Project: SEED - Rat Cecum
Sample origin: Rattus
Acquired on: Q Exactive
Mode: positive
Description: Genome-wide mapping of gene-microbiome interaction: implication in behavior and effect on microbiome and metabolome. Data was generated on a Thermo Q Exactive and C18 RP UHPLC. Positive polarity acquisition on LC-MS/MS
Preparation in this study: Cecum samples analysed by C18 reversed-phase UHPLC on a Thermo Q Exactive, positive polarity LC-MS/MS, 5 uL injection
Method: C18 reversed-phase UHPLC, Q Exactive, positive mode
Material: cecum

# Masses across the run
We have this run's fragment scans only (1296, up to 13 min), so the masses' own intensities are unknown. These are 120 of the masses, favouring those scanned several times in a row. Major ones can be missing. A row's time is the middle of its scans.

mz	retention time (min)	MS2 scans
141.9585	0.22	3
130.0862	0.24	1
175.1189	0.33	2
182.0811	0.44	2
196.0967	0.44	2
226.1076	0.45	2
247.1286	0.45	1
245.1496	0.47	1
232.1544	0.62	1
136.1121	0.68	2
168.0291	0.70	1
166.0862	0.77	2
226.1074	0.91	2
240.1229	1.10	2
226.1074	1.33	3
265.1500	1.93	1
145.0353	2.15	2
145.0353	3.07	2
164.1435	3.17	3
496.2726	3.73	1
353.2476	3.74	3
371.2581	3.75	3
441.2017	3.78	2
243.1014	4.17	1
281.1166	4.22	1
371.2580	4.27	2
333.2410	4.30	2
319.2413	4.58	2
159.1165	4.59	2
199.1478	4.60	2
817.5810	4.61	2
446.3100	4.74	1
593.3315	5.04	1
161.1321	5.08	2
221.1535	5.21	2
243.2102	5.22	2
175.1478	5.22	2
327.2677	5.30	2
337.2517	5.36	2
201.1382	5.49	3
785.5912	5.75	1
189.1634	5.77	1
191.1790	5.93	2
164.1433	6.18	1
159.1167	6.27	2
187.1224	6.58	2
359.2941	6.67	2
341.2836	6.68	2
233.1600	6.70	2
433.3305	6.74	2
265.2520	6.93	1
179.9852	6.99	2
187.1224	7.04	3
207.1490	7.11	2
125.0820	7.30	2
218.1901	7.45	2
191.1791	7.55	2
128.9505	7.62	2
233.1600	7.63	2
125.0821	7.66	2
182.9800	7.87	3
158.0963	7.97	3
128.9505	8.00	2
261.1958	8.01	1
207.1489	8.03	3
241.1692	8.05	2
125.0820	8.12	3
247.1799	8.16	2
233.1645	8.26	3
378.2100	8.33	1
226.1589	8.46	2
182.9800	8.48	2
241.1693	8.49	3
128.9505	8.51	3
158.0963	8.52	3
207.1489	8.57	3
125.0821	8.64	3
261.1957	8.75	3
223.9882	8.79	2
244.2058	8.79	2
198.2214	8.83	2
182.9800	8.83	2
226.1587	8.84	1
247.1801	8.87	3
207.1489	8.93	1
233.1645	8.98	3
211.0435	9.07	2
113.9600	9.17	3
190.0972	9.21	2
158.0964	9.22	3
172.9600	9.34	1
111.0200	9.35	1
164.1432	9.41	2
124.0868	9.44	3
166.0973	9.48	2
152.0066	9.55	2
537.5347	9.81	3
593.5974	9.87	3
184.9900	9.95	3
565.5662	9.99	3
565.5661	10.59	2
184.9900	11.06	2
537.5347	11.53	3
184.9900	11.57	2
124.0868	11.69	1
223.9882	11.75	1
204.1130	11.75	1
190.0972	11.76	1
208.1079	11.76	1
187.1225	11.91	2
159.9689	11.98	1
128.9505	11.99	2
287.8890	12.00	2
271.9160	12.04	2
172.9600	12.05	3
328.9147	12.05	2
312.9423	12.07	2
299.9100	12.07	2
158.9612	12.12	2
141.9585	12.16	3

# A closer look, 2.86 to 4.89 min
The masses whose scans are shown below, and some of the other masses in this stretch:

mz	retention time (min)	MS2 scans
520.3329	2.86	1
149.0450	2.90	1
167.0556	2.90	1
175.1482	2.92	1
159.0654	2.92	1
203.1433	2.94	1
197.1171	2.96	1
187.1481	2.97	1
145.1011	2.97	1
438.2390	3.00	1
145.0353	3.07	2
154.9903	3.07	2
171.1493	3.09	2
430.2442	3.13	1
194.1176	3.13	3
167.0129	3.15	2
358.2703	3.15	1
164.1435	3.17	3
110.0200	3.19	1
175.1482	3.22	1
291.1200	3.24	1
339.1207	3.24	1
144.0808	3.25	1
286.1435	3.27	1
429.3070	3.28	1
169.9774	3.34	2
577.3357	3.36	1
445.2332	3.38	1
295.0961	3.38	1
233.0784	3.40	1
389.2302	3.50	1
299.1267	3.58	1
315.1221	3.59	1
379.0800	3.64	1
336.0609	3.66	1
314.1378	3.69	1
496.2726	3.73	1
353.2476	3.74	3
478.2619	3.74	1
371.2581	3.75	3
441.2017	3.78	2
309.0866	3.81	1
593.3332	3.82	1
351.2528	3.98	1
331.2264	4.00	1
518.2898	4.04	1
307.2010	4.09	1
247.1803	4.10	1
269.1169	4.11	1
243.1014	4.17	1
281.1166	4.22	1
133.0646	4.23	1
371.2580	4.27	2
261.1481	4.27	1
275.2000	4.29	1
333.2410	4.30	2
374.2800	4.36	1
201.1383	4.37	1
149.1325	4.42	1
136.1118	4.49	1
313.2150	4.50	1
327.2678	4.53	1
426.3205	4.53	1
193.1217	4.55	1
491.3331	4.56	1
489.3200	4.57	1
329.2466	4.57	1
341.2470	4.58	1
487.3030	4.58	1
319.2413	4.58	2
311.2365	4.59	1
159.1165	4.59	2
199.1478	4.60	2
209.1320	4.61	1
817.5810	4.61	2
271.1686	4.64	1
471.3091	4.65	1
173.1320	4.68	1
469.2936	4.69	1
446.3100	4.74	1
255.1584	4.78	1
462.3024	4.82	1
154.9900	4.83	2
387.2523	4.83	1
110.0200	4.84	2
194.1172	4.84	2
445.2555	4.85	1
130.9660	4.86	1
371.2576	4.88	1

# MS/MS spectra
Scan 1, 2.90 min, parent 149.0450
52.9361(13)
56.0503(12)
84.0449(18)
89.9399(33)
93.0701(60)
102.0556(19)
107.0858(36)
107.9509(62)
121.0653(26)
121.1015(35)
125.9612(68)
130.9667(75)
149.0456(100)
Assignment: Best ion formula, uncertain: C6H5N4O+. This ion alone may not settle the call.

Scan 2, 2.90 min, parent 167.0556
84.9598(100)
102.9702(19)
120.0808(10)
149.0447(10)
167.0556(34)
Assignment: Best ion formula, uncertain: C6H7N4O2+. A better scan would help confirm this. Much of the strong signal is not assigned to this ion.

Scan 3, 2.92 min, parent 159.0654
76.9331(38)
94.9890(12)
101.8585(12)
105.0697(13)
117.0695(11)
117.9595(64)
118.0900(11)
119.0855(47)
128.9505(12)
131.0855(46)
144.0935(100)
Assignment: Likely inorganic or metal-containing ion. A better scan would help confirm this. Estimated probability 0.77.

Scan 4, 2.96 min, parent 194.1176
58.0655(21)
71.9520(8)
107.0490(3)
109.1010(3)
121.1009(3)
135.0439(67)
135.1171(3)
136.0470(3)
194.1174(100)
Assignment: [M]+ of C11H16NO2; best candidate, uncertain: (4-carboxyphenyl)methyl-trimethylazanium, C[N+](C)(C)Cc1ccc(C(=O)O)cc1. Estimated probability 0.55.
Ranked candidates for C11H16NO2 [M]+:
- (4-carboxyphenyl)methyl-trimethylazanium, C[N+](C)(C)Cc1ccc(C(=O)O)cc1: 55%
- (3-carboxyphenyl)methyl-trimethylazanium, C[N+](C)(C)Cc1cccc(C(=O)O)c1: 6%
- something else: 39%
Fragment ions:
- 194.1174: precursor
- 135.1171: C10H15+ (CHNO2 lost)
- 135.0439: C8H7O2+ (C3H9N lost)
- 121.1009: C9H13+ (C2H3NO2 lost)
- 109.1010: C8H13+ (C3H3NO2 lost)
- 107.0490: C7H7O+ (C4H9NO lost)
- 58.0655: C3H8N+ (C8H8O2 lost)

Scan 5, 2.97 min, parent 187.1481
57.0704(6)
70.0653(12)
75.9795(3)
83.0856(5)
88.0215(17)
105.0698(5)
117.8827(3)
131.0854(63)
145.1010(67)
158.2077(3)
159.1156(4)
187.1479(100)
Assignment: Neutral losses: C3H6 to 145.1010, C4H8 to 131.0854. Small ions: 145.1010 C11H13+, 131.0854 C10H11+, 105.0698 C8H9+, 83.0856 C6H11+, 57.0704 C4H9+. No formula scored well. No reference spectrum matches.

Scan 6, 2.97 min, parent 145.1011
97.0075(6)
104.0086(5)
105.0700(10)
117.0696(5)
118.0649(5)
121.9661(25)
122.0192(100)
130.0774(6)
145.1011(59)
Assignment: Ion formula C11H13+; adduct and structure open. Possibly formed in the source. Much of the strong signal is not assigned to this ion.

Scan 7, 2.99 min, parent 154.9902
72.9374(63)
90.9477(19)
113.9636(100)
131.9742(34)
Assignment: Likely inorganic or metal-containing ion. Estimated probability 0.80.

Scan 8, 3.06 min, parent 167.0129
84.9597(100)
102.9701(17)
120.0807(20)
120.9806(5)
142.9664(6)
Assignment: Probably not a sample metabolite as such: calcium adduct ion, CaC5H7N2O2+. Estimated probability 0.86.

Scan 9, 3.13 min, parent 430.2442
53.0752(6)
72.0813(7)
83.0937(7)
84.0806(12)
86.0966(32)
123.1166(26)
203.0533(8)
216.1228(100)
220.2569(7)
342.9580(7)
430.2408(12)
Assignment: Best ion formula, uncertain: C21H36NO8+. Estimated probability 0.58.
Ranked candidates for C21H35NO8 [M+H]+:
- CC1(C)CC(OC(=O)CCCC(=O)O)CC(C)(C)N1CCOC(=O)CCCC(=O)O (in silico): 14%
- something else: 86%
Fragment ions:
- 430.2408: precursor
- 216.1228: C10H18NO4+
- 123.1166: C9H15+
- 86.0966: C5H12N+
- 84.0806: C5H10N+
- 72.0813: C4H10N+

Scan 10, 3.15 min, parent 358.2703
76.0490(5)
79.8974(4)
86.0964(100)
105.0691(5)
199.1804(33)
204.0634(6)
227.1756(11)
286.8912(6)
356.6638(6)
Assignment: C18H36N3O4+; most likely C18H35N3O4 as [M+H]+. No structure assigned. Estimated probability 0.96.
Ranked candidates for C18H35N3O4 [M+H]+:
- Leu-leu-leu, CC(C)CC(N)C(=O)NC(CC(C)C)C(=O)NC(CC(C)C)C(=O)O: 15%
- Ile-Ile-Ile, CCC(C)C(N)C(=O)NC(C(=O)NC(C(=O)O)C(C)CC)C(C)CC: 4%
- something else: 81%
Fragment ions:
- 227.1756: C12H23N2O2+ (C6H13NO2 lost)
- 199.1804: C11H23N2O+ (C7H13NO3 lost)
- 105.0691: C8H9+
- 86.0964: C5H12N+

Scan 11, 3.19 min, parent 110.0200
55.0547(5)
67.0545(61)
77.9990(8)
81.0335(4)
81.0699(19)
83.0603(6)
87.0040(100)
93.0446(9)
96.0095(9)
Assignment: Likely inorganic or metal-containing ion. A better scan would help confirm this. Estimated probability 0.90.

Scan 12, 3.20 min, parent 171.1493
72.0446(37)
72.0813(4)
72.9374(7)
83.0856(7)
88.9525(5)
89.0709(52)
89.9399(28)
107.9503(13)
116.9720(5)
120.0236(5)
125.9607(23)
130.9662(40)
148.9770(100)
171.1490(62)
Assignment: Best ion formula, uncertain: C9H19N2O+. Much of the strong signal is not assigned to this ion.

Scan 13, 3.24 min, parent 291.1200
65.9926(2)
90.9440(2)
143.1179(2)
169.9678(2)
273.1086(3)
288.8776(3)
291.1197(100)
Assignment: Best ion formula, uncertain: C14H20NaO5+. A better scan would help confirm this.

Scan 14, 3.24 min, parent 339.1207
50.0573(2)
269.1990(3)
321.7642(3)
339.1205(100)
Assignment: Best ion formula, uncertain: C18H20NaO5+. This ion alone may not settle the call.

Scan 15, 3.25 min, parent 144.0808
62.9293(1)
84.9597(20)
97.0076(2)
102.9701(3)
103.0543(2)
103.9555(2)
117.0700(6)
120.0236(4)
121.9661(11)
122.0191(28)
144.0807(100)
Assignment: Ion formula C10H10N+; adduct and structure open. Possibly formed in the source.

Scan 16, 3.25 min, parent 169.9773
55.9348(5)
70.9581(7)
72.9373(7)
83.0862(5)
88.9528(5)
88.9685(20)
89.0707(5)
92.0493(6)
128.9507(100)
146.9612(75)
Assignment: Likely inorganic or metal-containing ion. Estimated probability 0.80.

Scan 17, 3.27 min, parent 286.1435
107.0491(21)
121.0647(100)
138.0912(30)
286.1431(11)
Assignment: Likely 3-(4-hydroxyphenyl)-N-[2-(4-hydroxyphenyl)ethyl]propanamide, O=C(CCc1ccc(O)cc1)NCCc1ccc(O)cc1 (C17H19NO3, [M+H]+). Estimated probability 0.72. Likely class: Phenols.
Ranked candidates for C17H19NO3 [M+H]+:
- 3-(4-hydroxyphenyl)-N-[2-(4-hydroxyphenyl)ethyl]propanamide, O=C(CCc1ccc(O)cc1)NCCc1ccc(O)cc1: 72%
- something else: 28%
Fragment ions:
- 286.1431: precursor
- 138.0912: C8H12NO+ (piece *NCCc1ccc(O)cc1)
- 121.0647: C8H9O+ (piece *CCc1ccc(O)cc1)
- 107.0491: C7H7O+ hydroxybenzyl

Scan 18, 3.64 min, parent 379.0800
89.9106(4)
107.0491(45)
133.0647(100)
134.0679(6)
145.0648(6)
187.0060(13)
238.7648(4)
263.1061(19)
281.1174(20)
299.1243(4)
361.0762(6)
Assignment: Candidate ion formulas, none certain: C13H19N2O9S+ 0.79. If right, neutral C13H18N2O9S, [M+H]+. If C13H19N2O9S+: assigned product ions: 299.1243 C13H19N2O6+, 263.1061 C10H19N2O4S+, 187.0060 C7H7O4S+, 145.0648 C10H9O+, 133.0647 C9H9O+, 107.0491 C7H7O+. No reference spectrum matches.

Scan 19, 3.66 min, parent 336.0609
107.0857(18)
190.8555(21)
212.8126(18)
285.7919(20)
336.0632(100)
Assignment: Likely inorganic or metal-containing ion. Estimated probability 0.65.

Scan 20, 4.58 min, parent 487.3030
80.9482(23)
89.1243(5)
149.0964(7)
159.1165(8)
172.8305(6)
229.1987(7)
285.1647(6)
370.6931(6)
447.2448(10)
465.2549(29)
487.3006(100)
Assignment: Small ions: 159.1165 C12H15+, 149.0964 C10H13O+. No formula scored well. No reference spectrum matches.

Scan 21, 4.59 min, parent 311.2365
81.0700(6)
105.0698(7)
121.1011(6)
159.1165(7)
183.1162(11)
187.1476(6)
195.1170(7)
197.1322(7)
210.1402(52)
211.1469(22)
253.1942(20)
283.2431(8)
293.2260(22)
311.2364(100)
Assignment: Ion formula C22H31O+; adduct and structure open. A better scan would help confirm this. Estimated probability 0.95.
Ranked candidates for C22H32O2 [M+H-H2O]+:
- CC12CCC(O)CC1CCC1C2CCC23CC=CC(=O)C2CCC13: 28%
- CC12CCC(O)CC1CCC1C2CCC23C=CC(=O)CC2CCC13: 22%
- CC12CCC(O)CC1CCC1C2CCC23C(=O)C=CCC2CCC13: 10%
- something else: 40%
Fragment ions:
- 311.2364: precursor
- 293.2260: C22H29+ (H2O lost)
- 253.1942: C19H25+ (C3H6O lost)
- 210.1402: C16H18+•
- 197.1322: C15H17+ (C7H14O lost)
- 195.1170: C15H15+ (C7H16O lost)
- 187.1476: C14H19+ (C8H12O lost)
- 183.1162: C14H15+ (C8H16O lost)
- 159.1165: C12H15+ (C10H16O lost)
- 121.1011: C9H13+ (C13H18O lost)
- 105.0698: C8H9+
- 81.0700: C6H9+

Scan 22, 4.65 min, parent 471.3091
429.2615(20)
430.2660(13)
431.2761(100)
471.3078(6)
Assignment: Best ion formula, uncertain: C29H43O5+. This ion alone may not settle the call.

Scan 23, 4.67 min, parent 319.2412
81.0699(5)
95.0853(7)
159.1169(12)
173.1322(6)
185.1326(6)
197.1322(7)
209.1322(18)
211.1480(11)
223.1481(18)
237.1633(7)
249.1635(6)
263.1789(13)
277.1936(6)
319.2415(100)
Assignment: Best ion formula, uncertain: C24H31+. Estimated probability 0.77.
Fragment ions:
- 319.2415: precursor
- 263.1789: C20H23+ (C4H8 lost)
- 249.1635: C19H21+ (C5H10 lost)
- 237.1633: C18H21+ (C6H10 lost)
- 223.1481: C17H19+ (C7H12 lost)
- 211.1480: C16H19+ (C8H12 lost)
- 209.1322: C16H17+ (C8H14 lost)
- 197.1322: C15H17+ (C9H14 lost)
- 185.1326: C14H17+ (C10H14 lost)
- 173.1322: C13H17+ (C11H14 lost)
- 159.1169: C12H15+ (C12H16 lost)
- 95.0853: C7H11+
- 81.0699: C6H9+

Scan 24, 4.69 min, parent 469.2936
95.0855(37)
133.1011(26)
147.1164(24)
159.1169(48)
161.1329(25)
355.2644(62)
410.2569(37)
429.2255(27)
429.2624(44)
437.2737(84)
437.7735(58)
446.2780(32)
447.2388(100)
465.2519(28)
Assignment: Small ions: 161.1329 C12H17+, 159.1169 C12H15+, 147.1164 C11H15+, 133.1011 C10H13+, 95.0855 C7H11+. No formula scored well. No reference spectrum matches.

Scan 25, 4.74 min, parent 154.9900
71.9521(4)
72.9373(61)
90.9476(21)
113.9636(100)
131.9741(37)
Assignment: Likely inorganic or metal-containing ion. Estimated probability 0.80.

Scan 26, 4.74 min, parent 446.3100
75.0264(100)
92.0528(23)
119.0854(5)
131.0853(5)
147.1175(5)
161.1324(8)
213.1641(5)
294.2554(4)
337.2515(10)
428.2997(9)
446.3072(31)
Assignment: Best ion formula, uncertain: C27H44NO2S+. Estimated probability 0.51.
Ranked candidates for C27H45NO3S [M+H-H2O]+:
- CSCCNC(=O)CCC(C)C1CCC2C3C(=O)CC4CC(O)CCC4(C)C3CCC12C (in silico): 14%
- something else: 86%
Fragment ions:
- 446.3072: precursor
- 428.2997: C27H42NOS+ (H2O lost)
- 337.2515: C24H33O+
- 213.1641: C16H21+
- 161.1324: C12H17+
- 147.1175: C11H15+
- 131.0853: C10H11+
- 119.0854: C9H11+
- 92.0528: C3H10NS+
- 75.0264: C3H7S+

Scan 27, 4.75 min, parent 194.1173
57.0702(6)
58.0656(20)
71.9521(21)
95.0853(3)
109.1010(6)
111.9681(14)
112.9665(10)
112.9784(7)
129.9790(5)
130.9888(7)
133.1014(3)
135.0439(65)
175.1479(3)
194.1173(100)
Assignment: C11H16NO2+; most likely C11H16NO2 as [M]+. No structure assigned. Estimated probability 0.79.
Ranked candidates for C11H16NO2 [M]+:
- (4-carboxyphenyl)methyl-trimethylazanium, C[N+](C)(C)Cc1ccc(C(=O)O)cc1: 48%
- (3-carboxyphenyl)methyl-trimethylazanium, C[N+](C)(C)Cc1cccc(C(=O)O)c1: 3%
- something else: 49%
Fragment ions:
- 194.1173: precursor
- 135.0439: C8H7O2+ (C3H9N lost)
- 133.1014: C10H13+ (CH3NO2 lost)
- 109.1010: C8H13+ (C3H3NO2 lost)
- 95.0853: C7H11+ (C4H5NO2 lost)
- 58.0656: C3H8N+ (C8H8O2 lost)
- 57.0702: C4H9+ (C7H7NO2 lost)

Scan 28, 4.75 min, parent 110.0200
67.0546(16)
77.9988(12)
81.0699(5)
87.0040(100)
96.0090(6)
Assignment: Likely inorganic or metal-containing ion. A better scan would help confirm this. Estimated probability 0.90.

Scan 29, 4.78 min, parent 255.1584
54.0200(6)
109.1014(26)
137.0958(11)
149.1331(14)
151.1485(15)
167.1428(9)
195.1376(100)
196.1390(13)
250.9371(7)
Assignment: C14H23O4+; most likely C14H22O4 as [M+H]+. No structure assigned. Estimated probability 0.87.
Fragment ions:
- 195.1376: C12H19O2+ (C2H4O2 lost)
- 167.1428: C11H19O+ (C3H4O3 lost)
- 151.1485: C11H19+ (C3H4O4 lost)
- 149.1331: C11H17+ (C3H6O4 lost)
- 137.0958: C9H13O+ (C5H10O3 lost)
- 109.1014: C8H13+ (C6H10O4 lost)

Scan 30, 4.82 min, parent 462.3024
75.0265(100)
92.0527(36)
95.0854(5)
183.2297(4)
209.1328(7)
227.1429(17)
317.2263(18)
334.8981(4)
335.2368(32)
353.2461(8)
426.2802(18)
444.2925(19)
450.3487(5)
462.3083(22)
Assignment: [M+H-H2O]+ of C27H45NO4S; best candidate, uncertain: CSCCNC(=O)CCC(C)C1CCC2C3C(=O)CC4CC(O)CCC4(C)C3CC(O)C12C. Estimated probability 0.57.
Ranked candidates for C27H45NO4S [M+H-H2O]+:
- CSCCNC(=O)CCC(C)C1CCC2C3C(=O)CC4CC(O)CCC4(C)C3CC(O)C12C: 57%
- something else: 43%
Fragment ions:
- 462.3083: precursor
- 444.2925: C27H42NO2S+ (H2O lost)
- 353.2461: C24H33O2+
- 335.2368: C24H31O+
- 317.2263: C24H29+
- 227.1429: C16H19O+
- 209.1328: C16H17+
- 95.0854: C7H11+
- 92.0527: C3H10NS+
- 75.0265: C3H7S+

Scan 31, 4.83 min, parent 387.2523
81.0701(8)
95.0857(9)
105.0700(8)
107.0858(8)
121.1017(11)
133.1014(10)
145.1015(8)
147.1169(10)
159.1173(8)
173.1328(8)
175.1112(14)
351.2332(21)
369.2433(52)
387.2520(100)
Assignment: C24H35O4+; most likely C24H34O4 as [M+H]+. No structure assigned. Estimated probability 0.86. Likely class: Steroids and steroid derivatives.
Fragment ions:
- 387.2520: precursor
- 369.2433: C24H33O3+ (H2O lost)
- 175.1112: C12H15O+
- 173.1328: C13H17+
- 159.1173: C12H15+
- 147.1169: C11H15+
- 145.1015: C11H13+
- 133.1014: C10H13+
- 121.1017: C9H13+
- 107.0858: C8H11+
- 105.0700: C8H9+
- 95.0857: C7H11+
- 81.0701: C6H9+

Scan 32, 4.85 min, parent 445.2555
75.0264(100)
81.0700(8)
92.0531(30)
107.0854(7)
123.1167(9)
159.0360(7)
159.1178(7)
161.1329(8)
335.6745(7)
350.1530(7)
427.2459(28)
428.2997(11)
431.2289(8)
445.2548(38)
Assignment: Best ion formula, uncertain: C24H38NaO6+. A better scan would help confirm this. Much of the strong signal is not assigned to this ion.

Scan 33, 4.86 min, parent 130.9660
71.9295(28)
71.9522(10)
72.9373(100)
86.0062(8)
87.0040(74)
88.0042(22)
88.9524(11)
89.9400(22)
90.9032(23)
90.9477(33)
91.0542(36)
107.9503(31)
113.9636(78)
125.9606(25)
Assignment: Likely inorganic or metal-containing ion. Estimated probability 0.80.

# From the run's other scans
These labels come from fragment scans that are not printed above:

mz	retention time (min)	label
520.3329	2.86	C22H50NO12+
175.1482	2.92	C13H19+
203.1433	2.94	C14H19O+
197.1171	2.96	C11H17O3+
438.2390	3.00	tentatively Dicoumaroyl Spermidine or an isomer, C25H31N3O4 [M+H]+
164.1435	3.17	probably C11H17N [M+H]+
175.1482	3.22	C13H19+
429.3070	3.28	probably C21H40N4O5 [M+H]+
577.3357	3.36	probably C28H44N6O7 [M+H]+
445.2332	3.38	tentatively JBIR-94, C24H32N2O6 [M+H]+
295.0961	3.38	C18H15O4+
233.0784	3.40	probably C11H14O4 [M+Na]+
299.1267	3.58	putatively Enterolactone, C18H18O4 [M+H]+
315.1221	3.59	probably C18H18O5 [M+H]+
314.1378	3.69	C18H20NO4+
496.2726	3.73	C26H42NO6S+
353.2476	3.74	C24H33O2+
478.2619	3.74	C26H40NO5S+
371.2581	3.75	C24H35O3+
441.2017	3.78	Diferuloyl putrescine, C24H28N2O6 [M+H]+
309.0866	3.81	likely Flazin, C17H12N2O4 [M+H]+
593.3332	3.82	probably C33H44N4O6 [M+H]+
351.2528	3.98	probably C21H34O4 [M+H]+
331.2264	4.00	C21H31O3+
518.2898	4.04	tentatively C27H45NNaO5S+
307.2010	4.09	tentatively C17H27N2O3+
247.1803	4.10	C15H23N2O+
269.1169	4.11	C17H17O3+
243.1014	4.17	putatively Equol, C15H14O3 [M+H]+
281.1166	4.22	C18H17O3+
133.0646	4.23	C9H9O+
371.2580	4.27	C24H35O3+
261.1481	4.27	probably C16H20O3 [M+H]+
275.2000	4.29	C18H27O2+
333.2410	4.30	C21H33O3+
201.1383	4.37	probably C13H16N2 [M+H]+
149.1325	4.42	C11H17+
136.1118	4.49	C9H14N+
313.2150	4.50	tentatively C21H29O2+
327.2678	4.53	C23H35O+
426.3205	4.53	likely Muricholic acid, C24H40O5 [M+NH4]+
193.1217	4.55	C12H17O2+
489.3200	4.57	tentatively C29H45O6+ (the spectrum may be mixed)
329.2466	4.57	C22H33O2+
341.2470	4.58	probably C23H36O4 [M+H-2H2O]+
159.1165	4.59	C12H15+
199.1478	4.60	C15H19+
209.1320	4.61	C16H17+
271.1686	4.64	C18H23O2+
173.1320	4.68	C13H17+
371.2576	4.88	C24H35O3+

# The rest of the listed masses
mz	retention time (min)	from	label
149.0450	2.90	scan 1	tentatively C6H5N4O+
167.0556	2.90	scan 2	tentatively C6H7N4O2+ (the spectrum may be mixed)
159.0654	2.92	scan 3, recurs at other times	probably an inorganic or metal-containing ion (perhaps background, or a peak's tail)
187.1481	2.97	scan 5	unknown
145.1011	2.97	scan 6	probably C11H13+ (the spectrum may be mixed)
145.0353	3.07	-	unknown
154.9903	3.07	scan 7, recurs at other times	probably an inorganic or metal-containing ion (perhaps background, or a peak's tail)
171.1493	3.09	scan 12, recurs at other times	tentatively C9H19N2O+ (the spectrum may be mixed) (perhaps background, or a peak's tail)
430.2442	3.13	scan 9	tentatively C21H36NO8+
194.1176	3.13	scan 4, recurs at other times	tentatively (4-carboxyphenyl)methyl-trimethylazanium, C11H16NO2 [M]+, usually a lab contaminant (perhaps background, or a peak's tail)
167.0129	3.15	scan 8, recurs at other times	probably a calcium adduct ion (perhaps background, or a peak's tail)
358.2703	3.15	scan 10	probably C18H35N3O4 [M+H]+
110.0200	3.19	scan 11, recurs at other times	probably an inorganic or metal-containing ion (perhaps background, or a peak's tail)
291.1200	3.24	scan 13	tentatively C14H20NaO5+
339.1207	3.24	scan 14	tentatively C18H20NaO5+
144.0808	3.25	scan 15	probably C10H10N+
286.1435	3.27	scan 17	likely 3-(4-hydroxyphenyl)-N-[2-(4-hydroxyphenyl)ethyl]propanamide, C17H19NO3 [M+H]+
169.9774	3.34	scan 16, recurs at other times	probably an inorganic or metal-containing ion (perhaps background, or a peak's tail)
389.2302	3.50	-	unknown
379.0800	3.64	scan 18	unknown
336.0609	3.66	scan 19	probably an inorganic or metal-containing ion
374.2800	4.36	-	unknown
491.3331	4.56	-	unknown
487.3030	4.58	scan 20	unknown
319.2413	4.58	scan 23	tentatively C24H31+
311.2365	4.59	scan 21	probably C22H31O+
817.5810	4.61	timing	probably [2M+H]+ of the molecule that gives 426.3205 (likely Muricholic acid)
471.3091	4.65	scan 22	tentatively C29H43O5+
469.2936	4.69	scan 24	unknown
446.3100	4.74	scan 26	tentatively C27H44NO2S+
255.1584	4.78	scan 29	probably C14H22O4 [M+H]+
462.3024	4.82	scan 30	tentatively CSCCNC(=O)CCC(C)C1CCC2C3C(=O)CC4CC(O)CCC4(C)C3CC(O)C12C, C27H45NO4S [M+H-H2O]+
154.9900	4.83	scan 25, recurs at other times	probably an inorganic or metal-containing ion (perhaps background, or a peak's tail)
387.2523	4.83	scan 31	probably C24H34O4 [M+H]+
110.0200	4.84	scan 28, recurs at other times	probably an inorganic or metal-containing ion (perhaps background, or a peak's tail)
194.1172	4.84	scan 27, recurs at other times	probably C11H16NO2 [M]+ (perhaps background, or a peak's tail)
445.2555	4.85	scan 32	tentatively C24H38NaO6+ (the spectrum may be mixed)
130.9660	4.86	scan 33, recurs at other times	probably an inorganic or metal-containing ion (perhaps background, or a peak's tail)

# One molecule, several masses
- At 4.53 min, 2 masses probably come from one molecule, likely Muricholic acid (C24H40O5): 426.3205 [M+NH4]+ and 817.5810 [2M+H]+.